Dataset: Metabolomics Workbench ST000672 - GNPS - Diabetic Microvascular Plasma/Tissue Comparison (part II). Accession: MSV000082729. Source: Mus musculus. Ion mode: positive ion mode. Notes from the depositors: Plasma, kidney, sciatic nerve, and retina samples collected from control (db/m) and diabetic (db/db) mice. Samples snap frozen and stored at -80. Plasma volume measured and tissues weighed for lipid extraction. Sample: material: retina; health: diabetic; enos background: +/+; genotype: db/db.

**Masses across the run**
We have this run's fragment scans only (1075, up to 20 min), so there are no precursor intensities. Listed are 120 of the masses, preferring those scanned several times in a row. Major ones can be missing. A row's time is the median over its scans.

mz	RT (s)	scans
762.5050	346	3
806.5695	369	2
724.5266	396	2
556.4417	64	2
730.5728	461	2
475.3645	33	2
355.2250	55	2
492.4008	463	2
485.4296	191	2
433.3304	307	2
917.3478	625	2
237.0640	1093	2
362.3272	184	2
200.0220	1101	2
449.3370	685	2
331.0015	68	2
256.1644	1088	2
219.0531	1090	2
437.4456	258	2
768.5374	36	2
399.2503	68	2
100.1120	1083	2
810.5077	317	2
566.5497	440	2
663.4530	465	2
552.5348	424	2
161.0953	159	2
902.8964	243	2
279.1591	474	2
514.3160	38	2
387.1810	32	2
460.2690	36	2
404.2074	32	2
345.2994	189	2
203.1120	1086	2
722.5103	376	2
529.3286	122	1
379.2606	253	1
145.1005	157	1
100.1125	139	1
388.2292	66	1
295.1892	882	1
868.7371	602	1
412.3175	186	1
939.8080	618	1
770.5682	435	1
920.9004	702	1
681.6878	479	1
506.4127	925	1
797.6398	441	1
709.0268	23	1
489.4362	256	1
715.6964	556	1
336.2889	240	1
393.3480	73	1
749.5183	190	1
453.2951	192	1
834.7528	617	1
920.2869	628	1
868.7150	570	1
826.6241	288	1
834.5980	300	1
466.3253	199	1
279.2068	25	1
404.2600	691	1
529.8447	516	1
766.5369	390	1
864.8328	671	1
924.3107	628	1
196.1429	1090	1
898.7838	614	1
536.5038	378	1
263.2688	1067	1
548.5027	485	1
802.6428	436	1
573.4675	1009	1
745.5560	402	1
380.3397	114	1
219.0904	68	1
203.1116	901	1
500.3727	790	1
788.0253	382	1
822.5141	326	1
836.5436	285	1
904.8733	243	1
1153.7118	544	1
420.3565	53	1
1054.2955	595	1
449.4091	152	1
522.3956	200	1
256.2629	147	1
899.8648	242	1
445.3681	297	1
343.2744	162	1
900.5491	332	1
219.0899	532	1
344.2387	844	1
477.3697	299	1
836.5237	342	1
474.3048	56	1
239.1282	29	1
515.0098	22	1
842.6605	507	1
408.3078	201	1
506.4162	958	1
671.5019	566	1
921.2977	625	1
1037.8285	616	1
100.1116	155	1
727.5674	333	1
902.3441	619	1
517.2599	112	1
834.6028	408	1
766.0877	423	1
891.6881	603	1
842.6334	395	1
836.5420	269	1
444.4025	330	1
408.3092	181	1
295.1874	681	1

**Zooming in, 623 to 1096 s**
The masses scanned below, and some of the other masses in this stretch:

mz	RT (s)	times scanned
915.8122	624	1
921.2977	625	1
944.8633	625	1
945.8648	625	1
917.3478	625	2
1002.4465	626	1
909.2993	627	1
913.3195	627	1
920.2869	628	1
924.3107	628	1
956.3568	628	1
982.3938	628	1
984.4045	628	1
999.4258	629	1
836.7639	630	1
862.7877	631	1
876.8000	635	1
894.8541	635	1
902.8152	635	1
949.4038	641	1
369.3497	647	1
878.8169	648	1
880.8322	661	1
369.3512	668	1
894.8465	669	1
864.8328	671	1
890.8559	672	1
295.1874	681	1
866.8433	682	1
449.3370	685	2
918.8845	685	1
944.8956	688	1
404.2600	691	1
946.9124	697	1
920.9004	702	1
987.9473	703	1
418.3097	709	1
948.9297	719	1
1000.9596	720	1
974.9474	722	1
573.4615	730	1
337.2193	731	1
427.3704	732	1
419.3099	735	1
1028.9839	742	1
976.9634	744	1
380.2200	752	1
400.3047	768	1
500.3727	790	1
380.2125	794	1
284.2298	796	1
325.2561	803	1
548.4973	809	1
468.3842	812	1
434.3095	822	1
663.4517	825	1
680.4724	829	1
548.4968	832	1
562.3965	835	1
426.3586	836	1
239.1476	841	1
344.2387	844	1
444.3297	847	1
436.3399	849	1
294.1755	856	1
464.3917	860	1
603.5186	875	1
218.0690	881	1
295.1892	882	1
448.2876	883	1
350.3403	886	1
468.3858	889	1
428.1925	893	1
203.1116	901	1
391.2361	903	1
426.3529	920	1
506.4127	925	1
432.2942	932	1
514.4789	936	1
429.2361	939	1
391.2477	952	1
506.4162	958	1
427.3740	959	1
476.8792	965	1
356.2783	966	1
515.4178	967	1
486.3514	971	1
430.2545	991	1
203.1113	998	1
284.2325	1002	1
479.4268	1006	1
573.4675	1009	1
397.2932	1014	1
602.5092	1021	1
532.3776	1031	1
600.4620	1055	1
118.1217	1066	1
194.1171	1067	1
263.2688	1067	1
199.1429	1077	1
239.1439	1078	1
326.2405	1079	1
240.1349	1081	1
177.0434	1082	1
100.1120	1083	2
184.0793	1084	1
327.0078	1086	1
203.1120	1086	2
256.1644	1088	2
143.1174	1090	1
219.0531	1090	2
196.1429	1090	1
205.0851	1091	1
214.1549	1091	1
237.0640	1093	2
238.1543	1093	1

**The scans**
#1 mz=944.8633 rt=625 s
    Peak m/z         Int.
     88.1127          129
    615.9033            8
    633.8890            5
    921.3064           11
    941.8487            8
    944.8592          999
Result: Tentative composition C60H114NO6+. Estimated probability 0.84.

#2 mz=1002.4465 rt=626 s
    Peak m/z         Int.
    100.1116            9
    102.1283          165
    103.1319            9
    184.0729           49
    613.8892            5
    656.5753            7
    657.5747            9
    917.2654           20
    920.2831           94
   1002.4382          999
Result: Fragments with one fitting formula: 102.1283 C6H16N+, 100.1116 C6H14N+.

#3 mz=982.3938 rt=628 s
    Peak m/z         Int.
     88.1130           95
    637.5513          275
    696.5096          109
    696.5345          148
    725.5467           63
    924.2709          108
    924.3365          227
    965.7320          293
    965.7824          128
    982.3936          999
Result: Fragments with one fitting formula: 88.1130 C5H14N+.

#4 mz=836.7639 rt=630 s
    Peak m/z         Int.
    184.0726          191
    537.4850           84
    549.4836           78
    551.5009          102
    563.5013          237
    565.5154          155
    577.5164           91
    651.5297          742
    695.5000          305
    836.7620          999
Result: Tentative composition C52H102NO6+. A better scan would help confirm this.

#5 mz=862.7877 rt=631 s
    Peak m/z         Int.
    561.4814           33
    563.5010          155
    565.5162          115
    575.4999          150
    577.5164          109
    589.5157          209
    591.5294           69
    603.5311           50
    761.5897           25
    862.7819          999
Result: Level 3: TG 51:2 | C54H100O6 | [M+NH4]+.
Peak formulas, by exact mass: 563.5010 = C36H67O4+; 565.5162 = C36H69O4+; 577.5164 = C37H69O4+; 589.5157 = C38H69O4+; 862.7819 = C54H104NO6+ precursor

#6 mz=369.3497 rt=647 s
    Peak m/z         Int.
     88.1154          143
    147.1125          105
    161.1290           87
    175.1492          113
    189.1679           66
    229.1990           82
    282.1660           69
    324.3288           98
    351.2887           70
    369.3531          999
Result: Tentative composition C27H45+. A better scan would help confirm this.

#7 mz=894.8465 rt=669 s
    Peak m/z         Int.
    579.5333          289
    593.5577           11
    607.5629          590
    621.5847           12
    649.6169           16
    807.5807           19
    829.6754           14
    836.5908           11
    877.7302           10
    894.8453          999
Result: triacylglycerol; TG 53:0; C56H108O6; [M+NH4]+. Sum composition; the individual chains are not resolved.
Peak formulas, by exact mass: 579.5333 = C37H71O4+; 607.5629 = C39H75O4+; 894.8453 = C56H112NO6+ precursor

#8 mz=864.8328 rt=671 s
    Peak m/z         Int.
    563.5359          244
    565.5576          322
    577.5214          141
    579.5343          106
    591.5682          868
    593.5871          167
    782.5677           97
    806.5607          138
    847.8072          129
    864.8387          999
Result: Tentative composition C55H110NO5+.
Peak formulas, by exact mass: 565.5576 = C37H73O3+; 579.5343 = C37H71O4+; 591.5682 = C39H75O3+; 593.5871 = C39H77O3+; 847.8072 = C55H107O5+; 864.8387 = C55H110NO5+ precursor

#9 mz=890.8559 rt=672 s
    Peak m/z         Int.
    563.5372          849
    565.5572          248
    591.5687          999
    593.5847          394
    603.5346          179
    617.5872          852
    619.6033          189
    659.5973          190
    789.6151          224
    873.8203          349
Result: Tentative composition C57H112NO5+.
Peak formulas, by exact mass: 563.5372 = C37H71O3+; 565.5572 = C37H73O3+; 591.5687 = C39H75O3+; 593.5847 = C39H77O3+; 617.5872 = C41H77O3+; 619.6033 = C41H79O3+

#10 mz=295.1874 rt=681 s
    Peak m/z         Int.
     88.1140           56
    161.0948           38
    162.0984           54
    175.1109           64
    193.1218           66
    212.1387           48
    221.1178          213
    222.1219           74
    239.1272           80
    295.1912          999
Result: No annotation.

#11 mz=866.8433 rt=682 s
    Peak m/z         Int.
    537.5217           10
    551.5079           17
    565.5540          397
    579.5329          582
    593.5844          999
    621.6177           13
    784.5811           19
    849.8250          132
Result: Tentative composition C55H110NO5+.

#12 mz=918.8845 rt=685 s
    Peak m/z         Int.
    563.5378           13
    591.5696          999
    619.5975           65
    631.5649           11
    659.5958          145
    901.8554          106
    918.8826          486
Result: Ion C59H116NO5+, likely [M+NH4]+ of C59H112O5; structure open. Estimated probability 1.00. Class: Glycerolipids.
Peak formulas, by exact mass: 591.5696 = C39H75O3+; 901.8554 = C59H113O5+; 918.8826 = C59H116NO5+ precursor

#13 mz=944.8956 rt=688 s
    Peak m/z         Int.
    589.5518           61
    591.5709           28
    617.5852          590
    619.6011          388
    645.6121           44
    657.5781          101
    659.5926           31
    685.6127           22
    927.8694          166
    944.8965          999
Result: Ion C61H118NO5+, likely [M+NH4]+ of C61H114O5; structure open. Estimated probability 0.98. Class: Glycerolipids.
Peak formulas, by exact mass: 591.5709 = C39H75O3+; 617.5852 = C41H77O3+; 619.6011 = C41H79O3+; 927.8694 = C61H115O5+; 944.8965 = C61H118NO5+ precursor

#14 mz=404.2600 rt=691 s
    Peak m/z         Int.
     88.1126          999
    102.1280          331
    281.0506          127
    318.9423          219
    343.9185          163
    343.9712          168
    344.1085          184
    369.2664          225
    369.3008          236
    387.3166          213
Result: Fragments with one fitting formula: 102.1280 C6H16N+, 88.1126 C5H14N+.

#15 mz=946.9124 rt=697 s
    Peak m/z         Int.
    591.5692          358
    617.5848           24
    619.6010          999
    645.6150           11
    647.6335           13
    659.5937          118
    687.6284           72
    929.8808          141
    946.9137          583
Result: Ion C61H120NO5+, likely [M+NH4]+ of C61H116O5; structure open. Estimated probability 1.00. Class: Glycerolipids.
Peak formulas, by exact mass: 591.5692 = C39H75O3+; 619.6010 = C41H79O3+; 946.9137 = C61H120NO5+ precursor

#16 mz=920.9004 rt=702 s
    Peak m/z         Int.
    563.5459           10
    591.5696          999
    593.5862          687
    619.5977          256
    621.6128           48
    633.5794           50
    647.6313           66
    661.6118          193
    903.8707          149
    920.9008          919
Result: Ion C59H118NO5+, likely [M+NH4]+ of C59H114O5; structure open. Estimated probability 0.97. Class: Glycerolipids.
Peak formulas, by exact mass: 591.5696 = C39H75O3+; 593.5862 = C39H77O3+; 647.6313 = C43H83O3+; 903.8707 = C59H115O5+; 920.9008 = C59H118NO5+ precursor

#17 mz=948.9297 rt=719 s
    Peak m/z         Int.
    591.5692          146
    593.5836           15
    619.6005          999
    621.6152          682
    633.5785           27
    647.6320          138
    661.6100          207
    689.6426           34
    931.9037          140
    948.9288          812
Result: Tentative composition C61H122NO5+.
Peak formulas, by exact mass: 591.5692 = C39H75O3+; 619.6005 = C41H79O3+; 621.6152 = C41H81O3+; 647.6320 = C43H83O3+; 931.9037 = C61H119O5+; 948.9288 = C61H122NO5+ precursor

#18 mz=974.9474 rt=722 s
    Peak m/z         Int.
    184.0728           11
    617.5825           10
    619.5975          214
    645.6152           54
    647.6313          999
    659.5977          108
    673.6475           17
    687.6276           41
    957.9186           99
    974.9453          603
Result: Tentative composition C63H124NO5+.
Peak formulas, by exact mass: 645.6152 = C43H81O3+; 647.6313 = C43H83O3+; 957.9186 = C63H121O5+; 974.9453 = C63H124NO5+ precursor

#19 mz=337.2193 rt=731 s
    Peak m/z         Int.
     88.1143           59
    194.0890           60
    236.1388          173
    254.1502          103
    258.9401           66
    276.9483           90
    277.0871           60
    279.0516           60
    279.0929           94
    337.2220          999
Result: Unknown.

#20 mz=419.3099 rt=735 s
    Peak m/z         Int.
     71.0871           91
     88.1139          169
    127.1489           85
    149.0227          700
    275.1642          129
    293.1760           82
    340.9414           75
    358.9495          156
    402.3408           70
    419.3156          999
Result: Fragments with one fitting formula: 127.1489 C9H19+.

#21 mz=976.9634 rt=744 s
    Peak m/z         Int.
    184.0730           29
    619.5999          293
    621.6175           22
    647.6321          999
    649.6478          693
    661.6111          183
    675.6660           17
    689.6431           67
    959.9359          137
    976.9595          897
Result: Tentative composition C63H126NO5+.
Peak formulas, by exact mass: 619.5999 = C41H79O3+; 647.6321 = C43H83O3+; 649.6478 = C43H85O3+; 959.9359 = C63H123O5+; 976.9595 = C63H126NO5+ precursor

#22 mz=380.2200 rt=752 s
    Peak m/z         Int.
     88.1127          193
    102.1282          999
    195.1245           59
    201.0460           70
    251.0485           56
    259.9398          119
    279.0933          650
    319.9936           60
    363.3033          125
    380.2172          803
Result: Fragments with one fitting formula: 102.1282 C6H16N+, 88.1127 C5H14N+.

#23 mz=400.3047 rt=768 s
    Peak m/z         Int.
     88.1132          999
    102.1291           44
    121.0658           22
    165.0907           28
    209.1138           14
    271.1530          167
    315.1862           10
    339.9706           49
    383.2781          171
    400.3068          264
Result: Tentative composition C22H42NO5+. This spectrum alone may not be enough to confirm it.

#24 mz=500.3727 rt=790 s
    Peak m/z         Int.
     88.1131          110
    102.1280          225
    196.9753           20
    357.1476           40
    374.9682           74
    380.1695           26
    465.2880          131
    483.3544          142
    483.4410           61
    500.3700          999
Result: Fragments with one fitting formula: 102.1280 C6H16N+.

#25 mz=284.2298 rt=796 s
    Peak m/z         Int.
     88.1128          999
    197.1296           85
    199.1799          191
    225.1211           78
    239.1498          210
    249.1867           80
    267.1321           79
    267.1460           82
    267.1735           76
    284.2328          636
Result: Fragments with one fitting formula: 88.1128 C5H14N+.

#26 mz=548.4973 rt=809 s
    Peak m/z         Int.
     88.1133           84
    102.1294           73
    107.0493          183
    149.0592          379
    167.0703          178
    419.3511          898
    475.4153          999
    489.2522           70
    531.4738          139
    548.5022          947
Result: Fragments with one fitting formula: 107.0493 C7H7O+.

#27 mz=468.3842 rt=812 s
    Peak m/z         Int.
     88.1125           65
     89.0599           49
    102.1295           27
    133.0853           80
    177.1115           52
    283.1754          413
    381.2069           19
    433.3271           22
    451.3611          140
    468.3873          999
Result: Fragments with one fitting formula: 89.0599 C4H9O2+, 88.1125 C5H14N+.

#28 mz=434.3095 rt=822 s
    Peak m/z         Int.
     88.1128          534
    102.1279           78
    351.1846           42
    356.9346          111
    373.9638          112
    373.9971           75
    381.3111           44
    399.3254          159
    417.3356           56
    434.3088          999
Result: Fragments with one fitting formula: 102.1279 C6H16N+, 88.1128 C5H14N+.

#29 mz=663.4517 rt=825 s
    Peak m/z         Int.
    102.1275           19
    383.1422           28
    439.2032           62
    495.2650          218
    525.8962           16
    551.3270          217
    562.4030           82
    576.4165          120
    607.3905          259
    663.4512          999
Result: [M+H]+ of C42H63O4P; probably Tris(2,4-di-tert-butylphenyl)phosphate, CC(C)(C)c1ccc(OP(=O)(Oc2ccc(C(C)(C)C)cc2C(C)(C)C)Oc2ccc(C(C)(C)C)cc2C(C)(C)C)c(C(C)(C)C)c1 or a near isomer. Estimated probability 0.72. Class: Organic phosphoric acids and derivatives.
Chance of each structure for C42H63O4P [M+H]+: 19% Tris(2,4-di-tert-butylphenyl)phosphate, CC(C)(C)c1ccc(OP(=O)(Oc2ccc(C(C)(C)C)cc2C(C)(C)C)Oc2ccc(C(C)(C)C)cc2C(C)(C)C)c(C(C)(C)C)c1; 8% tris(3,5-ditert-butylphenyl) phosphate, CC(C)(C)c1cc(OP(=O)(Oc2cc(C(C)(C)C)cc(C(C)(C)C)c2)Oc2cc(C(C)(C)C)cc(C(C)(C)C)c2)cc(C(C)(C)C)c1; 6% tris(2,5-ditert-butylphenyl) phosphate, CC(C)(C)c1ccc(C(C)(C)C)c(OP(=O)(Oc2cc(C(C)(C)C)ccc2C(C)(C)C)Oc2cc(C(C)(C)C)ccc2C(C)(C)C)c1; 5% tris(3,4-ditert-butylphenyl) phosphate, CC(C)(C)c1ccc(OP(=O)(Oc2ccc(C(C)(C)C)c(C(C)(C)C)c2)Oc2ccc(C(C)(C)C)c(C(C)(C)C)c2)cc1C(C)(C)C; 4% tris(2,3-ditert-butylphenyl) phosphate, CC(C)(C)c1cccc(OP(=O)(Oc2cccc(C(C)(C)C)c2C(C)(C)C)Oc2cccc(C(C)(C)C)c2C(C)(C)C)c1C(C)(C)C; 58% something else
Peak formulas, by exact mass: 383.1422 = C22H24O4P+; 439.2032 = C26H32O4P+; 495.2650 = C30H40O4P+; 551.3270 = C34H48O4P+; 607.3905 = C38H56O4P+; 663.4512 = C42H64O4P+ precursor

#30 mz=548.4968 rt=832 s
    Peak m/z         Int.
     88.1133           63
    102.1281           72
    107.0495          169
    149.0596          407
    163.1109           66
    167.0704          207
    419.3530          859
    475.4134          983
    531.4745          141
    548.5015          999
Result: Fragments with one fitting formula: 107.0495 C7H7O+, 102.1281 C6H16N+.

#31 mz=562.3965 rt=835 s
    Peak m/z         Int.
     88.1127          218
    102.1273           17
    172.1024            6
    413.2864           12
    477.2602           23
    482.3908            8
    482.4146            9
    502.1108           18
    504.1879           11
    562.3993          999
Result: Fragments with one fitting formula: 102.1273 C6H16N+, 88.1127 C5H14N+.

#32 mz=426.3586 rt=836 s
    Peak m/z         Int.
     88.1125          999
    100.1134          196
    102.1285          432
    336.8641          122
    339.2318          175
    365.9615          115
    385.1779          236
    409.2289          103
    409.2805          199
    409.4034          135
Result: Fragments with one fitting formula: 102.1285 C6H16N+, 88.1125 C5H14N+. Formula candidates: C25H48NO4+, score 0.11.

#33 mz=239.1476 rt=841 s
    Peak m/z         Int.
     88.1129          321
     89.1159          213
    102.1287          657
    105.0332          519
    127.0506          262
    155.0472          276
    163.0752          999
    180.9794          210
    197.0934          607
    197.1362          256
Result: Neutral losses: C2H2O to 197.1362. Fragments with one fitting formula: 102.1287 C6H16N+, 88.1129 C5H14N+.

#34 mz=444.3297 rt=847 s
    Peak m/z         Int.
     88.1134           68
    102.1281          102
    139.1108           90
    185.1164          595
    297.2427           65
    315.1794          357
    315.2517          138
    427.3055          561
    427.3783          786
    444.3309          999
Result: Tentative composition C24H46NO6+. This spectrum alone may not be enough to confirm it. Estimated probability 0.58.
Chance of each structure for C24H42O6 [M+NH4]+: 39% CC(C)(C)CC(C)(C)c1ccc(OCCOCCOCCOCCOCCO)cc1; 61% something else
Peak formulas, by exact mass: 139.1108 = C9H15O+; 185.1164 = C10H17O3+; 297.2427 = C18H33O3+; 315.1794 = C16H27O6+; 315.2517 = C18H35O4+; 427.3055 = C24H43O6+; 444.3309 = C24H46NO6+ precursor

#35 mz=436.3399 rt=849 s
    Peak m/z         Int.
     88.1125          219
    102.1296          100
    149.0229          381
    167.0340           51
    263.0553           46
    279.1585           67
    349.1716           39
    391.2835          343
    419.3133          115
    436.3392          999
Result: The ion is C26H46NO4+. A better scan would help confirm this. Estimated probability 0.93.
Peak formulas, by exact mass: 149.0229 = C8H5O3+; 167.0340 = C8H7O4+; 279.1585 = C16H23O4+; 391.2835 = C24H39O4+; 419.3133 = C26H43O4+; 436.3392 = C26H46NO4+ precursor

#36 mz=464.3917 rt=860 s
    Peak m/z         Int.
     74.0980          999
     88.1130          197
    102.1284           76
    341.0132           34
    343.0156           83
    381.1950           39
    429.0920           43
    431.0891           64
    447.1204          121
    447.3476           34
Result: Fragments with one fitting formula: 102.1284 C6H16N+, 88.1130 C5H14N+.

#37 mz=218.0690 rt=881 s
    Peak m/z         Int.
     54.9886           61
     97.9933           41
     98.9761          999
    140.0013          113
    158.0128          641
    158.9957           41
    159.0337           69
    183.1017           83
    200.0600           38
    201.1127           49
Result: Probably not a sample metabolite as such: calcium adduct ion, CaC7H16NO4+. Estimated probability 0.62.

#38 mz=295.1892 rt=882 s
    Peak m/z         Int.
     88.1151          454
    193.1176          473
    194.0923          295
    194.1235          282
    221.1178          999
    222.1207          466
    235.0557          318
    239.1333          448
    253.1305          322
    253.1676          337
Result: Not annotated.

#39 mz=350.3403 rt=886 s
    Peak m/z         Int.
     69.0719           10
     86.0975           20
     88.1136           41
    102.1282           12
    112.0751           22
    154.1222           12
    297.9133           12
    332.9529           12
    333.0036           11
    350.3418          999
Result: Tentative composition C23H44NO+.

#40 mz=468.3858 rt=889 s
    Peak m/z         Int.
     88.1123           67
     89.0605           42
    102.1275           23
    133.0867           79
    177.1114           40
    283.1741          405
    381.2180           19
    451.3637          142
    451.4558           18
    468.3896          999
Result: Ion C24H54NO7+, likely [M+NH4]+ of C24H50O7; structure open. A better scan would help confirm this. Estimated probability 0.78.
Chance of each structure for C24H50O7 [M+NH4]+: 32% Hexaethylene glycol monododecyl ether, CCCCCCCCCCCCOCCOCCOCCOCCOCCOCCO; 3% CCCCCCCCCCC(C)OCCOCCOCCOCCOCCOCCO (in silico); 65% something else
Peak formulas, by exact mass: 283.1741 = C12H27O7+; 451.3637 = C24H51O7+; 468.3896 = C24H54NO7+ precursor

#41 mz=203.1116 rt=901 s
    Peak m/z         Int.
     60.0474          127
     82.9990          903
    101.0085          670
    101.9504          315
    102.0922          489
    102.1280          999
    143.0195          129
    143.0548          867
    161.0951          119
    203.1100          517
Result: No annotation.

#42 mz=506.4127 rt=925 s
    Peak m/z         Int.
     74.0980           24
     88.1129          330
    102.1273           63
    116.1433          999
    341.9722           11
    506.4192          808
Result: Fragments with one fitting formula: 116.1433 C7H18N+, 102.1273 C6H16N+, 88.1129 C5H14N+.

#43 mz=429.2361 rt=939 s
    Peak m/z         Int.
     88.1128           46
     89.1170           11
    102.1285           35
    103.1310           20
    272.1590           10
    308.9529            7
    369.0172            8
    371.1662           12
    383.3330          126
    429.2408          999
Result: Fragments with one fitting formula: 102.1285 C6H16N+, 88.1128 C5H14N+.

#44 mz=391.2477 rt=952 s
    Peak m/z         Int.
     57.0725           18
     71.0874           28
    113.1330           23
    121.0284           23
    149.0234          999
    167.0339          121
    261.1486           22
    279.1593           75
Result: Tentative composition C23H35O5+. This spectrum alone may not be enough to confirm it. Estimated probability 0.61.
Peak formulas, by exact mass: 149.0234 = C8H5O3+; 167.0339 = C8H7O4+; 279.1593 = C16H23O4+

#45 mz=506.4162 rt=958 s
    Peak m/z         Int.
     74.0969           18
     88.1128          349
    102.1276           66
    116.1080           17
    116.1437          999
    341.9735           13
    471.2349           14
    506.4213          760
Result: Fragments with one fitting formula: 116.1437 C7H18N+, 102.1276 C6H16N+, 88.1128 C5H14N+.

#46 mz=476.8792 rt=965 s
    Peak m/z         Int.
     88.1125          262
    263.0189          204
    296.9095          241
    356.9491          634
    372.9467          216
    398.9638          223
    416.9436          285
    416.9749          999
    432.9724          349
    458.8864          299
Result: Reads as inorganic or metal-containing ion. Estimated probability 0.65.

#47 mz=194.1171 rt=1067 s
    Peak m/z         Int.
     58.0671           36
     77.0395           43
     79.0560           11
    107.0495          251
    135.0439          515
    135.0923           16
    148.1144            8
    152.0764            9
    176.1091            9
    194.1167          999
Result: The ion is C11H16NO2+. Estimated probability 1.00.
Peak formulas, by exact mass: 77.0395 = C6H5+; 107.0495 = C7H7O+; 135.0439 = C8H7O2+; 194.1167 = C11H16NO2+ precursor

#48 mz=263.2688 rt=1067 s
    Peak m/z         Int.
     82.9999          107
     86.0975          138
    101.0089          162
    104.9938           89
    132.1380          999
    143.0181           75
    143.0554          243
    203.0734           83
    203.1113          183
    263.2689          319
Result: The ion is C14H35N2O2+. Estimated probability 0.92. Class: Organonitrogen compounds. Another ion of the same compound would help confirm this.
Peak formulas, by exact mass: 132.1380 = C7H18NO+; 263.2689 = C14H35N2O2+ precursor

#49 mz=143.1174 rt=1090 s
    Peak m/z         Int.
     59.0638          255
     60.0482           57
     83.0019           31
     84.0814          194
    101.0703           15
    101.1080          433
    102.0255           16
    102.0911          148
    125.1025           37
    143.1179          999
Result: The ion is C7H15N2O+. Estimated probability 0.97.
Peak formulas, by exact mass: 84.0814 = C5H10N+; 101.1080 = C5H13N2+; 102.0911 = C5H12NO+; 143.1179 = C7H15N2O+ precursor

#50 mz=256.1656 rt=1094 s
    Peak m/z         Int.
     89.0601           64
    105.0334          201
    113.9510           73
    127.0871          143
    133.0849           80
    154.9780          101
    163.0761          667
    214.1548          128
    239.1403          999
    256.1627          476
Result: Tentative composition C12H22N3O3+. Estimated probability 0.87.
Peak formulas, by exact mass: 105.0334 = C7H5O+; 127.0871 = C6H11N2O+; 163.0761 = C10H11O2+; 214.1548 = C10H20N3O2+; 239.1403 = C12H19N2O3+; 256.1627 = C12H22N3O3+ precursor

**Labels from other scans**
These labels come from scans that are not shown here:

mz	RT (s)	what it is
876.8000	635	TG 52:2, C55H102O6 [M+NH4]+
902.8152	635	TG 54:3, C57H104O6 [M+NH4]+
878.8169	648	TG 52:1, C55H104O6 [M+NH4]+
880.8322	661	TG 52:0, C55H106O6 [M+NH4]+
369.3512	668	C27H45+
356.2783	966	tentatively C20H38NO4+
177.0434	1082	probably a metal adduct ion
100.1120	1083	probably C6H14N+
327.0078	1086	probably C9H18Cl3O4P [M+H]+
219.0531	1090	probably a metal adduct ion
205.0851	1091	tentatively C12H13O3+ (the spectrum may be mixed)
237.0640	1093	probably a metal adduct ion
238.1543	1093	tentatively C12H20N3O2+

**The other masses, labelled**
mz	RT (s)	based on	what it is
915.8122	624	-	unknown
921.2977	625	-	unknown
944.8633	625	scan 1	tentatively C60H114NO6+
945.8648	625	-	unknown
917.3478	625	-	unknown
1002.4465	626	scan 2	unknown
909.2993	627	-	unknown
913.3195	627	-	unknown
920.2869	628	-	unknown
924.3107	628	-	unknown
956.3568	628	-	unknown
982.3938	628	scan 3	unknown
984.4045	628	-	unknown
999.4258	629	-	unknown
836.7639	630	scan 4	tentatively C52H102NO6+
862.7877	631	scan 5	TG 51:2, C54H100O6 [M+NH4]+
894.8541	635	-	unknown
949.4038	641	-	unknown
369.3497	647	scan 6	tentatively C27H45+
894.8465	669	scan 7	TG 53:0, C56H108O6 [M+NH4]+
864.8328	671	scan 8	tentatively C55H110NO5+
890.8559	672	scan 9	tentatively C57H112NO5+
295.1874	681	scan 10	unknown
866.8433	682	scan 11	perhaps an isotope peak of C55H110NO5+
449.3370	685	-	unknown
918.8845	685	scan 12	probably C59H112O5 [M+NH4]+
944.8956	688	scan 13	probably C61H114O5 [M+NH4]+
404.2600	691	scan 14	unknown
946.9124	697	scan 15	probably C61H116O5 [M+NH4]+
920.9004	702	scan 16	probably C59H114O5 [M+NH4]+
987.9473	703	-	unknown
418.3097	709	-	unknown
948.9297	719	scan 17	tentatively C61H122NO5+
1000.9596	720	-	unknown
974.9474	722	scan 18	tentatively C63H124NO5+
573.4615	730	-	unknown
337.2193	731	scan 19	unknown
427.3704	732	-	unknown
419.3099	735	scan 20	unknown
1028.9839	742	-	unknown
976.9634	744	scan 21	tentatively C63H126NO5+
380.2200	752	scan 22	unknown
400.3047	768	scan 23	tentatively C22H42NO5+
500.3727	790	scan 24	unknown
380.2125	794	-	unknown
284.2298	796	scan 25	unknown
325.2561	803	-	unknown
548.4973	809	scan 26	unknown
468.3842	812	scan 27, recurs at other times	unknown (perhaps background, or a peak's tail)
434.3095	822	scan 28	unknown
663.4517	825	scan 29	likely Tris(2,4-di-tert-butylphenyl)phosphate or an isomer, C42H63O4P [M+H]+, usually a lab contaminant
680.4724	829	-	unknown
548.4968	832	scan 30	unknown
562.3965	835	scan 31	unknown
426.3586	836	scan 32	unknown
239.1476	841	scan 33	unknown
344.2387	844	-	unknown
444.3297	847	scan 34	tentatively C24H46NO6+
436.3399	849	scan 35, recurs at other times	probably C26H46NO4+ (perhaps background, or a peak's tail)
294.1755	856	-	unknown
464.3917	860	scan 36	unknown
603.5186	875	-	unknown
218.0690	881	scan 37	probably a calcium adduct ion
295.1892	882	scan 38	unknown
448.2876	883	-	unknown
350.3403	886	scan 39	tentatively C23H44NO+
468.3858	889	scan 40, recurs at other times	probably C24H50O7 [M+NH4]+ (perhaps background, or a peak's tail)
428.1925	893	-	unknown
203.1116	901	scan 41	unknown
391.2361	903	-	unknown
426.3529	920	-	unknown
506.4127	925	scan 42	unknown
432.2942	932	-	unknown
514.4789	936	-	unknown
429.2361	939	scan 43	unknown
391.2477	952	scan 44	tentatively C23H35O5+
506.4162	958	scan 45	unknown
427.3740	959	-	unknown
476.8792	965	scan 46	probably an inorganic or metal-containing ion
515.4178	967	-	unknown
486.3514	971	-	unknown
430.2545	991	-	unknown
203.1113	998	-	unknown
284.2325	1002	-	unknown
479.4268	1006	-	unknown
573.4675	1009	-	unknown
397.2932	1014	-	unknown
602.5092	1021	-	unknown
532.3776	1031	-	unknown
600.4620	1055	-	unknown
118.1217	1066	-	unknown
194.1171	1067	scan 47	C11H16NO2+
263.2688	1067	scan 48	probably C14H35N2O2+
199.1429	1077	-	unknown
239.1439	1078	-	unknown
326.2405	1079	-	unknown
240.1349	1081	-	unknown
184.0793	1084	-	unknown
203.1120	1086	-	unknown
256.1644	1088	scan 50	tentatively C12H22N3O3+
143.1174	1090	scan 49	C7H15N2O+
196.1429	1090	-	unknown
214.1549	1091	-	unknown